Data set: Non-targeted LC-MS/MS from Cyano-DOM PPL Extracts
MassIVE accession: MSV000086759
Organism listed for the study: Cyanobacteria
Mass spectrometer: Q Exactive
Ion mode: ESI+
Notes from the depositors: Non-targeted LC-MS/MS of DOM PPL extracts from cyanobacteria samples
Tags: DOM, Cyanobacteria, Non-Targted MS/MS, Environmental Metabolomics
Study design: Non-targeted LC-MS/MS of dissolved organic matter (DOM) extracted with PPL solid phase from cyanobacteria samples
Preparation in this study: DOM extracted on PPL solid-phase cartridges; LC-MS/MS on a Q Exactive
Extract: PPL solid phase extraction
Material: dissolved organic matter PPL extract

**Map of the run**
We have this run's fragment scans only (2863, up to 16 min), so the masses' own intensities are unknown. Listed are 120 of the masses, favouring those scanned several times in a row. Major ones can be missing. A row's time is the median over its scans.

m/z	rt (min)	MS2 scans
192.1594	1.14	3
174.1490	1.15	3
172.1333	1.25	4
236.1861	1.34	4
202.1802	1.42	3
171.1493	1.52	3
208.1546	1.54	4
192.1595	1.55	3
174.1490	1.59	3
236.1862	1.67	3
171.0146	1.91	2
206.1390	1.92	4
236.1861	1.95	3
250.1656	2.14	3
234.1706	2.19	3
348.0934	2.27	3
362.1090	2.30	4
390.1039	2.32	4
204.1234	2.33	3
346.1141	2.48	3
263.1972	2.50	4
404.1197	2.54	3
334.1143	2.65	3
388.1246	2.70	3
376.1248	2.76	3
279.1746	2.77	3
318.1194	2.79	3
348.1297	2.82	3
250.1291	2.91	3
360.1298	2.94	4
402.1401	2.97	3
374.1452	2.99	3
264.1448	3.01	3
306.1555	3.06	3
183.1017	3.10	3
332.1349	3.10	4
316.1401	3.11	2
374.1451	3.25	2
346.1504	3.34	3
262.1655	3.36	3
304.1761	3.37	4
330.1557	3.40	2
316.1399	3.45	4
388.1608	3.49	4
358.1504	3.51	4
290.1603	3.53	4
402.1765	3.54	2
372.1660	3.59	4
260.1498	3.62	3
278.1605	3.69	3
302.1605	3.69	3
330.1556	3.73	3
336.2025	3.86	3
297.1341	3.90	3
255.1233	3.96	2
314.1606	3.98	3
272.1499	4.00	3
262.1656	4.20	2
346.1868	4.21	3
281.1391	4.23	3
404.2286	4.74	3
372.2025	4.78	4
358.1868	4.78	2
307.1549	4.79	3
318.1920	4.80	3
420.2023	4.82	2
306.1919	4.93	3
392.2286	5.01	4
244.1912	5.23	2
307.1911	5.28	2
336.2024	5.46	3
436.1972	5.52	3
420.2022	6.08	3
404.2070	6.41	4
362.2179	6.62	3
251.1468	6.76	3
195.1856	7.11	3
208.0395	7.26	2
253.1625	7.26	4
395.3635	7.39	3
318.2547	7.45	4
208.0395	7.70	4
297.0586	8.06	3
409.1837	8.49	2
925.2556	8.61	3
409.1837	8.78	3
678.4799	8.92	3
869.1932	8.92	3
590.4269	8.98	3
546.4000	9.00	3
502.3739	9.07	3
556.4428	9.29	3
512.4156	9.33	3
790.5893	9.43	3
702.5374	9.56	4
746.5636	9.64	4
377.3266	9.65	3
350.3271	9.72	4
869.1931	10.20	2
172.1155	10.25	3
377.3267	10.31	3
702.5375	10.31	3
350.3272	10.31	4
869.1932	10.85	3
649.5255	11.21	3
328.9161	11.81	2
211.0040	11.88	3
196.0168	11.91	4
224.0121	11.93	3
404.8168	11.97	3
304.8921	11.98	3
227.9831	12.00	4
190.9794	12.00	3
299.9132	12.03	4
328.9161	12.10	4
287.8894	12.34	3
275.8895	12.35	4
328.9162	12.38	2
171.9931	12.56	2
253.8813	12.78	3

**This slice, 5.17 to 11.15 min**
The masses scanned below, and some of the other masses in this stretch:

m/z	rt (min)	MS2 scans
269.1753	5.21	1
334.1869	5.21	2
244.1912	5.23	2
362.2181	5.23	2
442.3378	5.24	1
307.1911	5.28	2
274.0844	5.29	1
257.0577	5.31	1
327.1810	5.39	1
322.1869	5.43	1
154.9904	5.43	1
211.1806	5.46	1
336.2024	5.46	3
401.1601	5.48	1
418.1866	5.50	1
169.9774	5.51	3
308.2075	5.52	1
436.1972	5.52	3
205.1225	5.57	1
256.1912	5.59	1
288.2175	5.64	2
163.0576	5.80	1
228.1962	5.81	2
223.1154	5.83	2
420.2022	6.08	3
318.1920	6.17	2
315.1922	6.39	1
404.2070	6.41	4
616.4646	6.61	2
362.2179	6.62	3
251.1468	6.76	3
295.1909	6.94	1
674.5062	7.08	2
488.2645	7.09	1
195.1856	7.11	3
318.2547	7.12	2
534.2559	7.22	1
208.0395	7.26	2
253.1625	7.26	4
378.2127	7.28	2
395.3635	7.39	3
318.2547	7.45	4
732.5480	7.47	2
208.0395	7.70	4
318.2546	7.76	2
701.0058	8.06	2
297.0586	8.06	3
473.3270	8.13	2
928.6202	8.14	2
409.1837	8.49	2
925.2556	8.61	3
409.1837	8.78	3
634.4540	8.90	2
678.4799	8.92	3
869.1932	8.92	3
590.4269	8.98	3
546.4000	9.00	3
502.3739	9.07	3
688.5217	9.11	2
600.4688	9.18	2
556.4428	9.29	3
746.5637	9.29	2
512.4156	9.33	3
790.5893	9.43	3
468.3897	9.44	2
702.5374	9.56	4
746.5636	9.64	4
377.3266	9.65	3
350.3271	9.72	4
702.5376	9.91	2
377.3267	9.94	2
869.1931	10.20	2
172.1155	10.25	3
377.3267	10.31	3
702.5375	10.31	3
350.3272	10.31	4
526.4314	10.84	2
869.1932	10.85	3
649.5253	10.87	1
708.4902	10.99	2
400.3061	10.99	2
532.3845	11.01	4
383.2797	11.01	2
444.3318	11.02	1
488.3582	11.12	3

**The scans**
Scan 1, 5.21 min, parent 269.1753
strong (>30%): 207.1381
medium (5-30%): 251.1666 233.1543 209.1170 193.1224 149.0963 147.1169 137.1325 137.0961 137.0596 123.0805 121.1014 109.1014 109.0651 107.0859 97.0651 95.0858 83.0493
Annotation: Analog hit: 5-hydroxyculmorin | CC1(C)C(O)CCC2(C)C3C(O)CC2(C)C(O)C31 | [M+H-H2O]+ | delta +31.9898 | +O2. Ion formula C15H25O4+. The link is tentative.
Annotated peaks: 95.0858 C7H11+ loss of C8H14O4; 97.0651 C6H9O+ loss of C9H16O3; 107.0859 C8H11+ loss of C7H14O4; 109.0651 C7H9O+ loss of C8H16O3; 109.1014 C8H13+ loss of C7H12O4; 121.1014 C9H13+ loss of C6H12O4; 123.0805 C8H11O+ loss of C7H14O3; 137.0596 C8H9O2+ loss of C7H16O2; 137.0961 C9H13O+ loss of C6H12O3; 137.1325 C10H17+ loss of C5H8O4; 147.1169 C11H15+ loss of C4H10O4; 149.0963 C10H13O+ loss of C5H12O3; 193.1224 C12H17O2+ loss of C3H8O2; 207.1381 C13H19O2+ loss of C2H6O2; 209.1170 C12H17O3+ loss of C3H8O; 233.1543 C15H21O2+ loss of 2 H2O

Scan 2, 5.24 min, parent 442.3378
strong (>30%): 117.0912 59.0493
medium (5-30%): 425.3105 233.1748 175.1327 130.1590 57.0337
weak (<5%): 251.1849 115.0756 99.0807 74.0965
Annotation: Likely PPG (7), CC(O)COC(C)COC(C)COC(C)COC(C)COC(C)COC(C)CO (C21H44O8, [M+NH4]+). Estimated probability 0.86. Likely class: Organooxygen compounds.
Structure candidates for C21H44O8 [M+NH4]+, most likely first: 86% PPG (7), CC(O)COC(C)COC(C)COC(C)COC(C)COC(C)COC(C)CO; 3% CC(O)COCC(C)OCC(C)OCC(C)OCC(C)OCC(C)OCC(C)O; 11% other
Annotated peaks: 57.0337 C3H5O+; 59.0493 C3H7O+; 117.0912 C6H13O2+; 175.1327 C9H19O3+; 233.1748 C12H25O4+; 425.3105 C21H45O8+ loss of NH3

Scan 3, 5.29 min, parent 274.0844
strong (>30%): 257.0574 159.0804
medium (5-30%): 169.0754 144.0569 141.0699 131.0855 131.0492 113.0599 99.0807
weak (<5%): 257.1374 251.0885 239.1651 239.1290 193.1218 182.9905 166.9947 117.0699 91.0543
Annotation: Best ion formula, uncertain: C11H17NO5P+. Estimated probability 0.65.
Annotated peaks: 99.0807 C6H11O+ loss of C5H6NO4P; 113.0599 C6H9O2+ loss of C5H8NO3P; 117.0699 C9H9+ loss of C2H8NO5P; 131.0492 C9H7O+; 131.0855 C10H11+ loss of CH6NO5P; 141.0699 C11H9+; 257.0574 C11H14O5P+ loss of NH3

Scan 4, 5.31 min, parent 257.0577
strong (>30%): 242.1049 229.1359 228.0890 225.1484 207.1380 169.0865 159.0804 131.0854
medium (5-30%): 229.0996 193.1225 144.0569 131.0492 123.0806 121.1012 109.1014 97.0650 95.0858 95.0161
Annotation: Best ion formula, uncertain: C11H14O5P+.

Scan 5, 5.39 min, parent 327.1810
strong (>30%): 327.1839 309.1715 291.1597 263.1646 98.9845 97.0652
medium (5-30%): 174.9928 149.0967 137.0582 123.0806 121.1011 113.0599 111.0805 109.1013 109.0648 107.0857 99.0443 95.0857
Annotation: C17H27O6+; most likely C17H26O6 as [M+H]+. No structure assigned. Estimated probability 0.79.
Annotated peaks: 95.0857 C7H11+; 97.0652 C6H9O+; 99.0443 C5H7O2+; 107.0857 C8H11+; 109.0648 C7H9O+; 109.1013 C8H13+; 111.0805 C7H11O+; 113.0599 C6H9O2+; 121.1011 C9H13+; 123.0806 C8H11O+; 149.0967 C10H13O+ loss of C7H14O5; 263.1646 C16H23O3+ loss of CH2O2 + H2O; 291.1597 C17H23O4+ loss of 2 H2O; 309.1715 C17H25O5+ loss of H2O; 327.1839 C17H27O6+ precursor

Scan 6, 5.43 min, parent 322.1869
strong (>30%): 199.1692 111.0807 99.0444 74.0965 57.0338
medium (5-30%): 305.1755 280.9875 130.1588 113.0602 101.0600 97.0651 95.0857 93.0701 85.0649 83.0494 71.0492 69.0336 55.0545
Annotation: Best ion formula, uncertain: C14H28NO7+. Estimated probability 0.88.
Annotated peaks: 55.0545 C4H7+; 57.0338 C3H5O+; 69.0336 C4H5O+; 71.0492 C4H7O+; 83.0494 C5H7O+; 85.0649 C5H9O+; 93.0701 C7H9+; 95.0857 C7H11+; 97.0651 C6H9O+; 99.0444 C5H7O2+; 101.0600 C5H9O2+; 111.0807 C7H11O+; 113.0602 C6H9O2+; 199.1692 C12H23O2+ loss of C2H5NO5

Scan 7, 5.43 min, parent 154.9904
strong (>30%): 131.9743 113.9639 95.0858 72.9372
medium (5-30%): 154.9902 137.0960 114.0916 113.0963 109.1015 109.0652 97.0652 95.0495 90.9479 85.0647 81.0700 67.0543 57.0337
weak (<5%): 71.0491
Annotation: Probably not a sample metabolite as such: iron adduct ion, FeC4H7N2O+. Estimated probability 0.92.

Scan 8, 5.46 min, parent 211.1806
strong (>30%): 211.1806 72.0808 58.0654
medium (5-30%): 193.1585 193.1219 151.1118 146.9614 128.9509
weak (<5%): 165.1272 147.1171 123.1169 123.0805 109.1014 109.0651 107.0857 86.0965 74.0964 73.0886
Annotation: Best ion formula, uncertain: C12H23N2O+. Estimated probability 0.74.
Annotated peaks: 58.0654 C3H8N+ loss of C9H15NO; 72.0808 C4H10N+ loss of C8H13NO; 74.0964 C4H12N+ loss of C8H11NO; 151.1118 C10H15O+ loss of C2H8N2; 211.1806 C12H23N2O+ precursor

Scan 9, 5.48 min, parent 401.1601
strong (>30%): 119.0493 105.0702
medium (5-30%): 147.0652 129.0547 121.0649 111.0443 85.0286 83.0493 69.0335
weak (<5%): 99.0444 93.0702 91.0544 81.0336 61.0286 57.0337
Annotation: C22H25O7+; most likely C22H24O7 as [M+H]+. No structure assigned. Estimated probability 0.82.
Structure candidates for C22H24O7 [M+H]+, most likely first: 7% Cc1ccc(C(=O)OC2OC3COC(c4ccc(C)cc4)OC3C(O)C2O)cc1; 6% Cc1ccc(C2OC3COC(c4ccc(C=O)cc4)OC3C(C(O)CO)O2)cc1 (in silico); 87% other
Annotated peaks: 69.0335 C4H5O+; 83.0493 C5H7O+; 85.0286 C4H5O2+; 105.0702 C8H9+; 111.0443 C6H7O2+; 119.0493 C8H7O+; 121.0649 C8H9O+; 129.0547 C6H9O3+; 147.0652 C6H11O4+

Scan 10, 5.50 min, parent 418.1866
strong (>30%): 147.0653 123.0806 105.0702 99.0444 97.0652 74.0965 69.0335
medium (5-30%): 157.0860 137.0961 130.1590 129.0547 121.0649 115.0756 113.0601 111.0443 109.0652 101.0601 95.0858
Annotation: Comes out with scan 9, and together they fit one molecule, C22H24O7, as [M+H]+ there and [M+NH4]+ here. So this ion is probably C22H28NO7+.
Annotated peaks: 69.0335 C4H5O+; 95.0858 C7H11+; 97.0652 C6H9O+; 99.0444 C5H7O2+; 101.0601 C5H9O2+; 105.0702 C8H9+; 109.0652 C7H9O+; 111.0443 C6H7O2+; 113.0601 C6H9O2+; 115.0756 C6H11O2+; 121.0649 C8H9O+; 123.0806 C8H11O+; 129.0547 C6H9O3+; 137.0961 C9H13O+; 147.0653 C6H11O4+; 157.0860 C8H13O3+

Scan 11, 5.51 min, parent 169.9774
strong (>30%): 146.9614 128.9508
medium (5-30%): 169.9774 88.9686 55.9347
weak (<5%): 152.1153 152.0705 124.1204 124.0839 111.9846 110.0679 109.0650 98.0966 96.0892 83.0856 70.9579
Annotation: Reads as inorganic or metal-containing ion. Estimated probability 0.80.

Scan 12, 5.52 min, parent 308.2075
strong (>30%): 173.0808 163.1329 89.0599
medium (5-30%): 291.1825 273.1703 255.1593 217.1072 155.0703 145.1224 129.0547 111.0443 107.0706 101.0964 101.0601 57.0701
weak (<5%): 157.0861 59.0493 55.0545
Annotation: Ion formula C14H30NO6+; adduct and structure open. Estimated probability 1.00.
Annotated peaks: 55.0545 C4H7+; 57.0701 C4H9+; 89.0599 C4H9O2+; 101.0601 C5H9O2+; 101.0964 C6H13O+; 107.0706 C4H11O3+; 111.0443 C6H7O2+; 129.0547 C6H9O3+; 145.1224 C8H17O2+ loss of C6H13NO4; 155.0703 C8H11O3+; 157.0861 C8H13O3+; 163.1329 C8H19O3+ loss of C6H11NO3; 255.1593 C14H23O4+ loss of 2 H2O + NH3; 273.1703 C14H25O5+ loss of H2O + NH3

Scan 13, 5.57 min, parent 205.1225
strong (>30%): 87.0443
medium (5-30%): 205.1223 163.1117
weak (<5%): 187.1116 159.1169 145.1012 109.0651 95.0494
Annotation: Ion formula C13H17O2+; adduct and structure open. Estimated probability 0.99.
Annotated peaks: 87.0443 C4H7O2+ loss of C9H10; 95.0494 C6H7O+ loss of C7H10O; 163.1117 C11H15O+ loss of C2H2O; 205.1223 C13H17O2+ precursor

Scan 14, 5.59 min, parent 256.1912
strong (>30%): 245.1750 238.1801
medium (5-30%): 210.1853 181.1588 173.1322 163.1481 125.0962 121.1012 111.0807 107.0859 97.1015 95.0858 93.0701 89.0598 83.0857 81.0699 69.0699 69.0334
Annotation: Ion formula C14H26NO3+; adduct and structure open. Estimated probability 1.00.
Annotated peaks: 69.0334 C4H5O+ loss of C10H21NO2; 69.0699 C5H9+ loss of C9H17NO3; 81.0699 C6H9+ loss of C8H17NO3; 83.0857 C6H11+ loss of C8H15NO3; 93.0701 C7H9+ loss of C7H17NO3; 95.0858 C7H11+ loss of C7H15NO3; 97.1015 C7H13+ loss of C7H13NO3; 107.0859 C8H11+ loss of C6H15NO3; 111.0807 C7H11O+ loss of C7H15NO2; 121.1012 C9H13+ loss of C5H13NO3; 125.0962 C8H13O+ loss of C6H13NO2; 163.1481 C12H19+ loss of C2H7NO3; 173.1322 C13H17+; 181.1588 C12H21O+ loss of C2H5NO2; 210.1853 C13H24NO+ loss of CH2O2; 238.1801 C14H24NO2+ loss of H2O

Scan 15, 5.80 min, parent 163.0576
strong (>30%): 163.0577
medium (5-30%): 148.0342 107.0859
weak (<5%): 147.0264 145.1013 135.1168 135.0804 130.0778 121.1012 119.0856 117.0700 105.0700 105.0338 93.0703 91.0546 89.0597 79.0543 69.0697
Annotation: Ion formula C10H11S+; adduct and structure open. May be an in-source fragment. Estimated probability 0.96.
Annotated peaks: 79.0543 C6H7+ loss of C4H4S; 91.0546 C7H7+ loss of C3H4S; 93.0703 C7H9+ loss of C3H2S; 105.0700 C8H9+ loss of C2H2S; 117.0700 C9H9+ loss of CH2S; 119.0856 C9H11+ loss of CS; 130.0778 C10H10+•; 147.0264 C9H7S+ loss of CH4; 148.0342 C9H8S+•; 163.0577 C10H11S+ precursor

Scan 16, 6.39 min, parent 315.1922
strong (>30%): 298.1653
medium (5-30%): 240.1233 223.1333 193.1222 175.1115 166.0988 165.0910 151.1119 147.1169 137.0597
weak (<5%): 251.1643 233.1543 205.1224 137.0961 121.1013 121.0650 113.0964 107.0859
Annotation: C15H27N2O5+; most likely C15H23NO5 as [M+NH4]+. No structure assigned. Estimated probability 0.95.
Annotated peaks: 121.1013 C9H13+ loss of C6H14N2O5; 137.0597 C8H9O2+ loss of C7H18N2O3; 147.1169 C11H15+ loss of C4H12N2O5; 151.1119 C10H15O+ loss of C5H12N2O4; 165.0910 C10H13O2+ loss of C5H14N2O3; 175.1115 C12H15O+; 193.1222 C12H17O2+ loss of C3H10N2O3; 223.1333 C13H19O3+ loss of C2H8N2O2; 240.1233 C12H18NO4+ loss of C3H9NO; 298.1653 C15H24NO5+ loss of NH3

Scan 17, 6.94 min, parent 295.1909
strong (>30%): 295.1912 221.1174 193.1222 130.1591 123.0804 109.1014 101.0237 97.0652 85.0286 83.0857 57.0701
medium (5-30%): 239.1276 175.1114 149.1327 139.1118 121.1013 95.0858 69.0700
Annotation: Ion formula C17H27O4+; adduct and structure open. Estimated probability 0.99.
Annotated peaks: 57.0701 C4H9+; 69.0700 C5H9+; 83.0857 C6H11+; 85.0286 C4H5O2+; 95.0858 C7H11+; 97.0652 C6H9O+ loss of C11H18O3; 101.0237 C4H5O3+ loss of C13H22O; 109.1014 C8H13+ loss of C9H14O4; 121.1013 C9H13+ loss of C8H14O4; 123.0804 C8H11O+ loss of C9H16O3; 139.1118 C9H15O+ loss of C8H12O3; 149.1327 C11H17+ loss of C6H10O4; 175.1114 C12H15O+ loss of C5H12O3; 193.1222 C12H17O2+ loss of C5H10O2; 221.1174 C13H17O3+ loss of C4H10O; 239.1276 C13H19O4+ loss of C4H8; 295.1912 C17H27O4+ precursor

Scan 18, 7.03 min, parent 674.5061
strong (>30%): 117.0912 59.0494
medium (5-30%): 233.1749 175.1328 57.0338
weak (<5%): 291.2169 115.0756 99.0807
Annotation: Best structure, with high confidence: PPG (11), CC(O)COC(C)COC(C)COC(C)COC(C)COC(C)COC(C)COC(C)COC(C)COC(C)COC(C)CO (C33H68O12, [M+NH4]+). Estimated probability 0.94. Likely class: Organooxygen compounds.
Structure candidates for C33H68O12 [M+NH4]+, most likely first: 94% PPG (11), CC(O)COC(C)COC(C)COC(C)COC(C)COC(C)COC(C)COC(C)COC(C)COC(C)COC(C)CO; 6% other
Annotated peaks: 57.0338 C3H5O+; 59.0494 C3H7O+; 115.0756 C6H11O2+; 117.0912 C6H13O2+; 175.1328 C9H19O3+; 233.1749 C12H25O4+

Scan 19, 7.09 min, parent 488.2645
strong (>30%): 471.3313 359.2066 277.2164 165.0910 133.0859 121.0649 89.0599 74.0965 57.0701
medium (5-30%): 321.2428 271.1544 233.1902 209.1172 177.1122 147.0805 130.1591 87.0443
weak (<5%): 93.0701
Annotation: Tentative formulas, best first: C27H38NO7+, score 0.63. Assuming C27H38NO7+: fragments: 359.2066 C18H31O7+, 321.2428 C20H33O3+, 277.2164 C18H29O2+, 271.1544 C14H23O5+, 233.1902 C16H25O+, 209.1172 C12H17O3+, 165.0910 C10H13O2+, 147.0805 C10H11O+, 121.0649 C8H9O+, 87.0443 C4H7O2+, 57.0701 C4H9+. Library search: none.

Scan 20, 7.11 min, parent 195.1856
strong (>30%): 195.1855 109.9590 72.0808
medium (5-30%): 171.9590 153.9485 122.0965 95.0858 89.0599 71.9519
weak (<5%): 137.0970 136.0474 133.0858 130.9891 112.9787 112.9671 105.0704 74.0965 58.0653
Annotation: Best ion formula, uncertain: C12H23N2+. This spectrum alone may not be enough to confirm it.

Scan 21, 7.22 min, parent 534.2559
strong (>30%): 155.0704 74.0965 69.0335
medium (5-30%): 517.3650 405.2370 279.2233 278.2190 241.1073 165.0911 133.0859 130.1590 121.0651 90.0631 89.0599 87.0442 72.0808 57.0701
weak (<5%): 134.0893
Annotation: Ion formula C24H40NO12+; adduct and structure open. Estimated probability 0.90.
Annotated peaks: 57.0701 C4H9+; 69.0335 C4H5O+; 87.0442 C4H7O2+; 89.0599 C4H9O2+; 121.0651 C8H9O+; 133.0859 C6H13O3+; 155.0704 C8H11O3+; 165.0911 C10H13O2+; 241.1073 C12H17O5+

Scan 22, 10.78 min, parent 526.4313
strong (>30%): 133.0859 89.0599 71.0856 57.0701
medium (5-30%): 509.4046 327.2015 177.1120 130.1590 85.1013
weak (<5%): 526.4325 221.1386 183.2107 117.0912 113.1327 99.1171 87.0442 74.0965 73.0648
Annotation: [M+NH4]+ of C27H56O8; a weak lead is CCCCCCCCCCCCCOCCOCCOCCOCCOCCOCCOCCO or something close to it. Estimated probability 0.69. Likely class: Organooxygen compounds.
Annotated peaks: 57.0701 C4H9+; 71.0856 C5H11+; 85.1013 C6H13+; 327.2015 C14H31O8+ loss of C13H29N; 509.4046 C27H57O8+ loss of NH3; 526.4325 C27H60NO8+ precursor

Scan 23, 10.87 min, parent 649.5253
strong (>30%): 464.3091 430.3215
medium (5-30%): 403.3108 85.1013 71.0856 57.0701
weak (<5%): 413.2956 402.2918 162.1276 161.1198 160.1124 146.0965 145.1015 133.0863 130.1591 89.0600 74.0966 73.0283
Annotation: By mass alone: 85.1013 C6H13+, 71.0856 C5H11+, 57.0701 C4H9+. No formula scored well. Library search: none.

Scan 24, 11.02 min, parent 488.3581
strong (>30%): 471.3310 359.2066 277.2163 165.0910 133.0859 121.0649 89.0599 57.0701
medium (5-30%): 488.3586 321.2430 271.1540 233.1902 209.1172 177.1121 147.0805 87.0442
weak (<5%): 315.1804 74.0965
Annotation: Likely CC(C)(C)CC(C)(C)c1ccc(OCCOCCOCCOCCOCCOCCO)cc1 (C26H46O7, [M+NH4]+). Estimated probability 0.78. Likely class: Benzene and substituted derivatives.
Structure candidates for C26H46O7 [M+NH4]+, most likely first: 78% CC(C)(C)CC(C)(C)c1ccc(OCCOCCOCCOCCOCCOCCO)cc1; 22% other
Annotated peaks: 57.0701 C4H9+ (*C(C)(C)C); 87.0442 C4H7O2+; 121.0649 C8H9O+; 147.0805 C10H11O+; 165.0910 C10H13O2+; 209.1172 C12H17O3+; 233.1902 C16H25O+ (*CCOc1ccc(C(C)(C)CC(C)(C)C)cc1); 271.1540 C14H23O5+; 359.2066 C18H31O7+ (*c1ccc(OCCOCCOCCOCCOCCOCCO)cc1); 471.3310 C26H47O7+ loss of NH3; 488.3586 C26H50NO7+ precursor

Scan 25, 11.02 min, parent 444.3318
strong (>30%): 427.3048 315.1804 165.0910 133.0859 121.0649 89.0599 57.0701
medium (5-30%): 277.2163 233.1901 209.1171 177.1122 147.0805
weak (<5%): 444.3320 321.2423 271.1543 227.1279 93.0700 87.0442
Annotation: Likely CC(C)(C)CC(C)(C)c1ccc(OCCOCCOCCOCCOCCO)cc1 (C24H42O6, [M+NH4]+). Estimated probability 0.77. Likely class: Benzene and substituted derivatives.
Structure candidates for C24H42O6 [M+NH4]+, most likely first: 77% CC(C)(C)CC(C)(C)c1ccc(OCCOCCOCCOCCOCCO)cc1; 23% other
Annotated peaks: 57.0701 C4H9+ (*C(C)(C)C); 121.0649 C8H9O+; 147.0805 C10H11O+; 165.0910 C10H13O2+; 209.1171 C12H17O3+; 227.1279 C12H19O4+; 233.1901 C16H25O+ (*CCOc1ccc(C(C)(C)CC(C)(C)C)cc1); 315.1804 C16H27O6+ (*c1ccc(OCCOCCOCCOCCOCCO)cc1); 427.3048 C24H43O6+ loss of NH3; 444.3320 C24H46NO6+ precursor

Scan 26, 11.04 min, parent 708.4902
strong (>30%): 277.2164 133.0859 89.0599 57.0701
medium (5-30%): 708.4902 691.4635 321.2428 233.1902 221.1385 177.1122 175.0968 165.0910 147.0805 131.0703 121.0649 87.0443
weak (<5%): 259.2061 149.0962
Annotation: [M+NH4]+ of C36H66O12; best candidate, uncertain: Octoxynol-11, CC(C)(C)CC(C)(C)c1ccc(OCCOCCOCCOCCOCCOCCOCCOCCOCCOCCOCCO)cc1. Estimated probability 0.65. Likely class: Benzene and substituted derivatives.
Structure candidates for C36H66O12 [M+NH4]+, most likely first: 65% Octoxynol-11, CC(C)(C)CC(C)(C)c1ccc(OCCOCCOCCOCCOCCOCCOCCOCCOCCOCCOCCO)cc1; 3% CCCCCCCCc1ccc(OCCOCCOCCOCCOCCOCCOCCOCCOCCOCCOCCO)cc1; 32% other
Annotated peaks: 57.0701 C4H9+; 87.0443 C4H7O2+; 89.0599 C4H9O2+; 121.0649 C8H9O+; 131.0703 C6H11O3+; 133.0859 C6H13O3+; 147.0805 C10H11O+; 149.0962 C10H13O+; 165.0910 C10H13O2+; 175.0968 C8H15O4+; 177.1122 C8H17O4+; 221.1385 C10H21O5+; 233.1902 C16H25O+; 277.2164 C18H29O2+; 321.2428 C20H33O3+; 691.4635 C36H67O12+ loss of NH3; 708.4902 C36H70NO12+ precursor

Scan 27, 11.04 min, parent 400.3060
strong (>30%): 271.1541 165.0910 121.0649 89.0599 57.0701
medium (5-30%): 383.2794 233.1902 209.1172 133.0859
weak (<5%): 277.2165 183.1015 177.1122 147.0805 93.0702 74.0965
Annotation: Likely Triton X-45(n=4), CC(C)(C)CC(C)(C)c1ccc(OCCOCCOCCOCCO)cc1 (C22H38O5, [M+NH4]+). Estimated probability 0.80. Likely class: Benzene and substituted derivatives.
Structure candidates for C22H38O5 [M+NH4]+, most likely first: 80% Triton X-45(n=4), CC(C)(C)CC(C)(C)c1ccc(OCCOCCOCCOCCO)cc1; 20% other
Annotated peaks: 57.0701 C4H9+ (*C(C)(C)C); 121.0649 C8H9O+; 147.0805 C10H11O+; 165.0910 C10H13O2+; 209.1172 C12H17O3+; 271.1541 C14H23O5+ (*c1ccc(OCCOCCOCCOCCO)cc1); 383.2794 C22H39O5+ loss of NH3

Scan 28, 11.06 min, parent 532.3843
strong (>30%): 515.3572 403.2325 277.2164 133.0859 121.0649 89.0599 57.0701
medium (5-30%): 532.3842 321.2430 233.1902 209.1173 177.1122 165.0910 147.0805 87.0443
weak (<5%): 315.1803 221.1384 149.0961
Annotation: Likely CC(C)(C)CC(C)(C)c1ccc(OCCOCCOCCOCCOCCOCCOCCO)cc1 (C28H50O8, [M+NH4]+). Estimated probability 0.75. Likely class: Benzene and substituted derivatives.
Structure candidates for C28H50O8 [M+NH4]+, most likely first: 75% CC(C)(C)CC(C)(C)c1ccc(OCCOCCOCCOCCOCCOCCOCCO)cc1; 25% other
Annotated peaks: 57.0701 C4H9+ (*C(C)(C)C); 87.0443 C4H7O2+; 121.0649 C8H9O+; 147.0805 C10H11O+; 149.0961 C10H13O+; 165.0910 C10H13O2+; 209.1173 C12H17O3+; 233.1902 C16H25O+ (*CCOc1ccc(C(C)(C)CC(C)(C)C)cc1); 277.2164 C18H29O2+ (*CCOCCOc1ccc(C(C)(C)CC(C)(C)C)cc1); 403.2325 C20H35O8+ (*c1ccc(OCCOCCOCCOCCOCCOCCOCCO)cc1); 515.3572 C28H51O8+ loss of NH3; 532.3842 C28H54NO8+ precursor

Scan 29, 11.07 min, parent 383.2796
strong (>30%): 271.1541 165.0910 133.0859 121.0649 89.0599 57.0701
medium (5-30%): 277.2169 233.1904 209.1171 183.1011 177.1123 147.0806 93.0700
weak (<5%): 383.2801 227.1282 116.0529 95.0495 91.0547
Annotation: Likely Triton X-45(n=4), CC(C)(C)CC(C)(C)c1ccc(OCCOCCOCCOCCO)cc1 (C22H38O5, [M+H]+). Estimated probability 0.77. Likely class: Benzene and substituted derivatives.
Structure candidates for C22H38O5 [M+H]+, most likely first: 77% Triton X-45(n=4), CC(C)(C)CC(C)(C)c1ccc(OCCOCCOCCOCCO)cc1; 23% other
Annotated peaks: 57.0701 C4H9+ (*C(C)(C)C); 93.0700 C7H9+; 121.0649 C8H9O+; 147.0806 C10H11O+; 165.0910 C10H13O2+; 183.1011 C10H15O3+; 209.1171 C12H17O3+ loss of C10H22O2; 233.1904 C16H25O+ (*CCOc1ccc(C(C)(C)CC(C)(C)C)cc1); 271.1541 C14H23O5+ (*c1ccc(OCCOCCOCCOCCO)cc1); 277.2169 C18H29O2+ (*CCOCCOc1ccc(C(C)(C)CC(C)(C)C)cc1); 383.2801 C22H39O5+ precursor

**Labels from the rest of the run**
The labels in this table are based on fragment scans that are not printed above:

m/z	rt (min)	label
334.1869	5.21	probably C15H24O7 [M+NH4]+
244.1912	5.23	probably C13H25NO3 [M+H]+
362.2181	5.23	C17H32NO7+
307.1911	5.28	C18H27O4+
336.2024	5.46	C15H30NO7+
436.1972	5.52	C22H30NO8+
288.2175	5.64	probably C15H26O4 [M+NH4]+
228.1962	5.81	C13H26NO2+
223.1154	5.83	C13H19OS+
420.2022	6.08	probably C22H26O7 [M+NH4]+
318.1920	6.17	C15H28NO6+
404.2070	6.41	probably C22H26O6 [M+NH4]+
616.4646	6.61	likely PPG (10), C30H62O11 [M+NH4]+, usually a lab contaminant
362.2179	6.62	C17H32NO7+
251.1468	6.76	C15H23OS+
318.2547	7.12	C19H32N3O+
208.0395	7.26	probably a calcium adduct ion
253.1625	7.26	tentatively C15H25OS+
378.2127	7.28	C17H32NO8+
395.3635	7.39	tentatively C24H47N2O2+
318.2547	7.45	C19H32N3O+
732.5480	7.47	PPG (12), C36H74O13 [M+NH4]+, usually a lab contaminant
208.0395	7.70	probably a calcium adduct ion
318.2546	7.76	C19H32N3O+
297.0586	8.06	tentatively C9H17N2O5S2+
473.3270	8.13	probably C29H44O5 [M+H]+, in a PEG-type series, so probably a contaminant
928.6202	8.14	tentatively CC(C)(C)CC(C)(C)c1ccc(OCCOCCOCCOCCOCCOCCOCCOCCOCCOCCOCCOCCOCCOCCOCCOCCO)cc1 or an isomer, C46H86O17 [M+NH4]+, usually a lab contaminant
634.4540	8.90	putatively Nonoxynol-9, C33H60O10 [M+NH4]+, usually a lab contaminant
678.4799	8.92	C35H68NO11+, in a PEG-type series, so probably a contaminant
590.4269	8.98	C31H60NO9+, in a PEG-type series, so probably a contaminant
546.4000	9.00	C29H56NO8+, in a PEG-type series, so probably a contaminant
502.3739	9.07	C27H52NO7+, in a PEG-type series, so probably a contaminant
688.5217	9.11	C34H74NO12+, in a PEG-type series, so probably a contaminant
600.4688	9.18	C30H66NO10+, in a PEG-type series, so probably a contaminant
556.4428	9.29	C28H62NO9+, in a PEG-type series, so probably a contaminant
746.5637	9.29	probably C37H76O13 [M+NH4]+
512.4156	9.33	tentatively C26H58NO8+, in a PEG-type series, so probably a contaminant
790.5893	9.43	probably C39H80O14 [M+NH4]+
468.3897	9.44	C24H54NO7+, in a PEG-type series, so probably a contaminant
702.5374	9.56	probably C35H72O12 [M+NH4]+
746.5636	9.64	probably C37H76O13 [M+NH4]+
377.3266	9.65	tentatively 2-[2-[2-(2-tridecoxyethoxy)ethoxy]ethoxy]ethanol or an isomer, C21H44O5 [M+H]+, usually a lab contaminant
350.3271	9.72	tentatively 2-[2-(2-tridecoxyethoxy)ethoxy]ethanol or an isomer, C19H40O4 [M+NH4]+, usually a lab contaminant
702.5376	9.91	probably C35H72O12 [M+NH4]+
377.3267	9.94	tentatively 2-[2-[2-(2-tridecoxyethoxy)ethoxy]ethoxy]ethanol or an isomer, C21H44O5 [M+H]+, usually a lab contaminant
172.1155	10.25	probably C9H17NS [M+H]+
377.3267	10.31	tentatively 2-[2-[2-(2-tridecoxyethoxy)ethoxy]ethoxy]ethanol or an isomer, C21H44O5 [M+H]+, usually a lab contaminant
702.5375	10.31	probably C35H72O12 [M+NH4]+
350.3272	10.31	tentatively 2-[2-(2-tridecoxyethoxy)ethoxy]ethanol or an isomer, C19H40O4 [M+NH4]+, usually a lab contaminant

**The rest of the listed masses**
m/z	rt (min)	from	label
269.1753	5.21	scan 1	C15H25O4+
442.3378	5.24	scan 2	likely PPG (7), C21H44O8 [M+NH4]+, usually a lab contaminant
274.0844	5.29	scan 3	tentatively C11H17NO5P+
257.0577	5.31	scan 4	tentatively C11H14O5P+
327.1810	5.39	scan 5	probably C17H26O6 [M+H]+
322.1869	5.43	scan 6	tentatively C14H28NO7+
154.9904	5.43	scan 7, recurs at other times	probably an iron adduct ion (perhaps background, or a peak's tail)
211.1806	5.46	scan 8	tentatively C12H23N2O+
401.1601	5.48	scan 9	probably C22H24O7 [M+H]+
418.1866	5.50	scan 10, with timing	probably [M+NH4]+ of the molecule that gives 401.1601 (C22H24O7)
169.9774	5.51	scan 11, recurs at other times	probably an inorganic or metal-containing ion (perhaps background, or a peak's tail)
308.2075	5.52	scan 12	C14H30NO6+
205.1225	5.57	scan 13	C13H17O2+
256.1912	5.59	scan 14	C14H26NO3+
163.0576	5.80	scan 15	probably C10H11S+
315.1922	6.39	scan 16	probably C15H23NO5 [M+NH4]+
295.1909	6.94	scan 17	C17H27O4+
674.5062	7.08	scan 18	PPG (11), C33H68O12 [M+NH4]+, usually a lab contaminant
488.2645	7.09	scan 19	not assigned
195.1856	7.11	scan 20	tentatively C12H23N2+
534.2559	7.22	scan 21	C24H40NO12+
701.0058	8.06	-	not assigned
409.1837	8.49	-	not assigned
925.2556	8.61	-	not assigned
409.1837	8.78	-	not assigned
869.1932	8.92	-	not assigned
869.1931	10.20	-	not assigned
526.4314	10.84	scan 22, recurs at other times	tentatively CCCCCCCCCCCCCOCCOCCOCCOCCOCCOCCOCCO or an isomer, C27H56O8 [M+NH4]+, usually a lab contaminant (perhaps background, or a peak's tail)
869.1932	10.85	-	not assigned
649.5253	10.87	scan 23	not assigned
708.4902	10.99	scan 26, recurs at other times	tentatively Octoxynol-11, C36H66O12 [M+NH4]+, usually a lab contaminant (perhaps background, or a peak's tail)
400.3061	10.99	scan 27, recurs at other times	likely Triton X-45(n=4), C22H38O5 [M+NH4]+, usually a lab contaminant (perhaps background, or a peak's tail)
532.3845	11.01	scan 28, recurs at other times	likely CC(C)(C)CC(C)(C)c1ccc(OCCOCCOCCOCCOCCOCCOCCO)cc1, C28H50O8 [M+NH4]+, usually a lab contaminant (perhaps background, or a peak's tail)
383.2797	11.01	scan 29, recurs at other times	likely Triton X-45(n=4), C22H38O5 [M+H]+, usually a lab contaminant (perhaps background, or a peak's tail)
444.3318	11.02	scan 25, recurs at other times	likely CC(C)(C)CC(C)(C)c1ccc(OCCOCCOCCOCCOCCO)cc1, C24H42O6 [M+NH4]+, usually a lab contaminant (perhaps background, or a peak's tail)
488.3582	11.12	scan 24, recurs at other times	likely CC(C)(C)CC(C)(C)c1ccc(OCCOCCOCCOCCOCCOCCO)cc1, C26H46O7 [M+NH4]+, usually a lab contaminant (perhaps background, or a peak's tail)

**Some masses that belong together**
- At 5.48 min, 2 masses probably come from one molecule, C22H24O7: 401.1601 [M+H]+ and 418.1866 [M+NH4]+.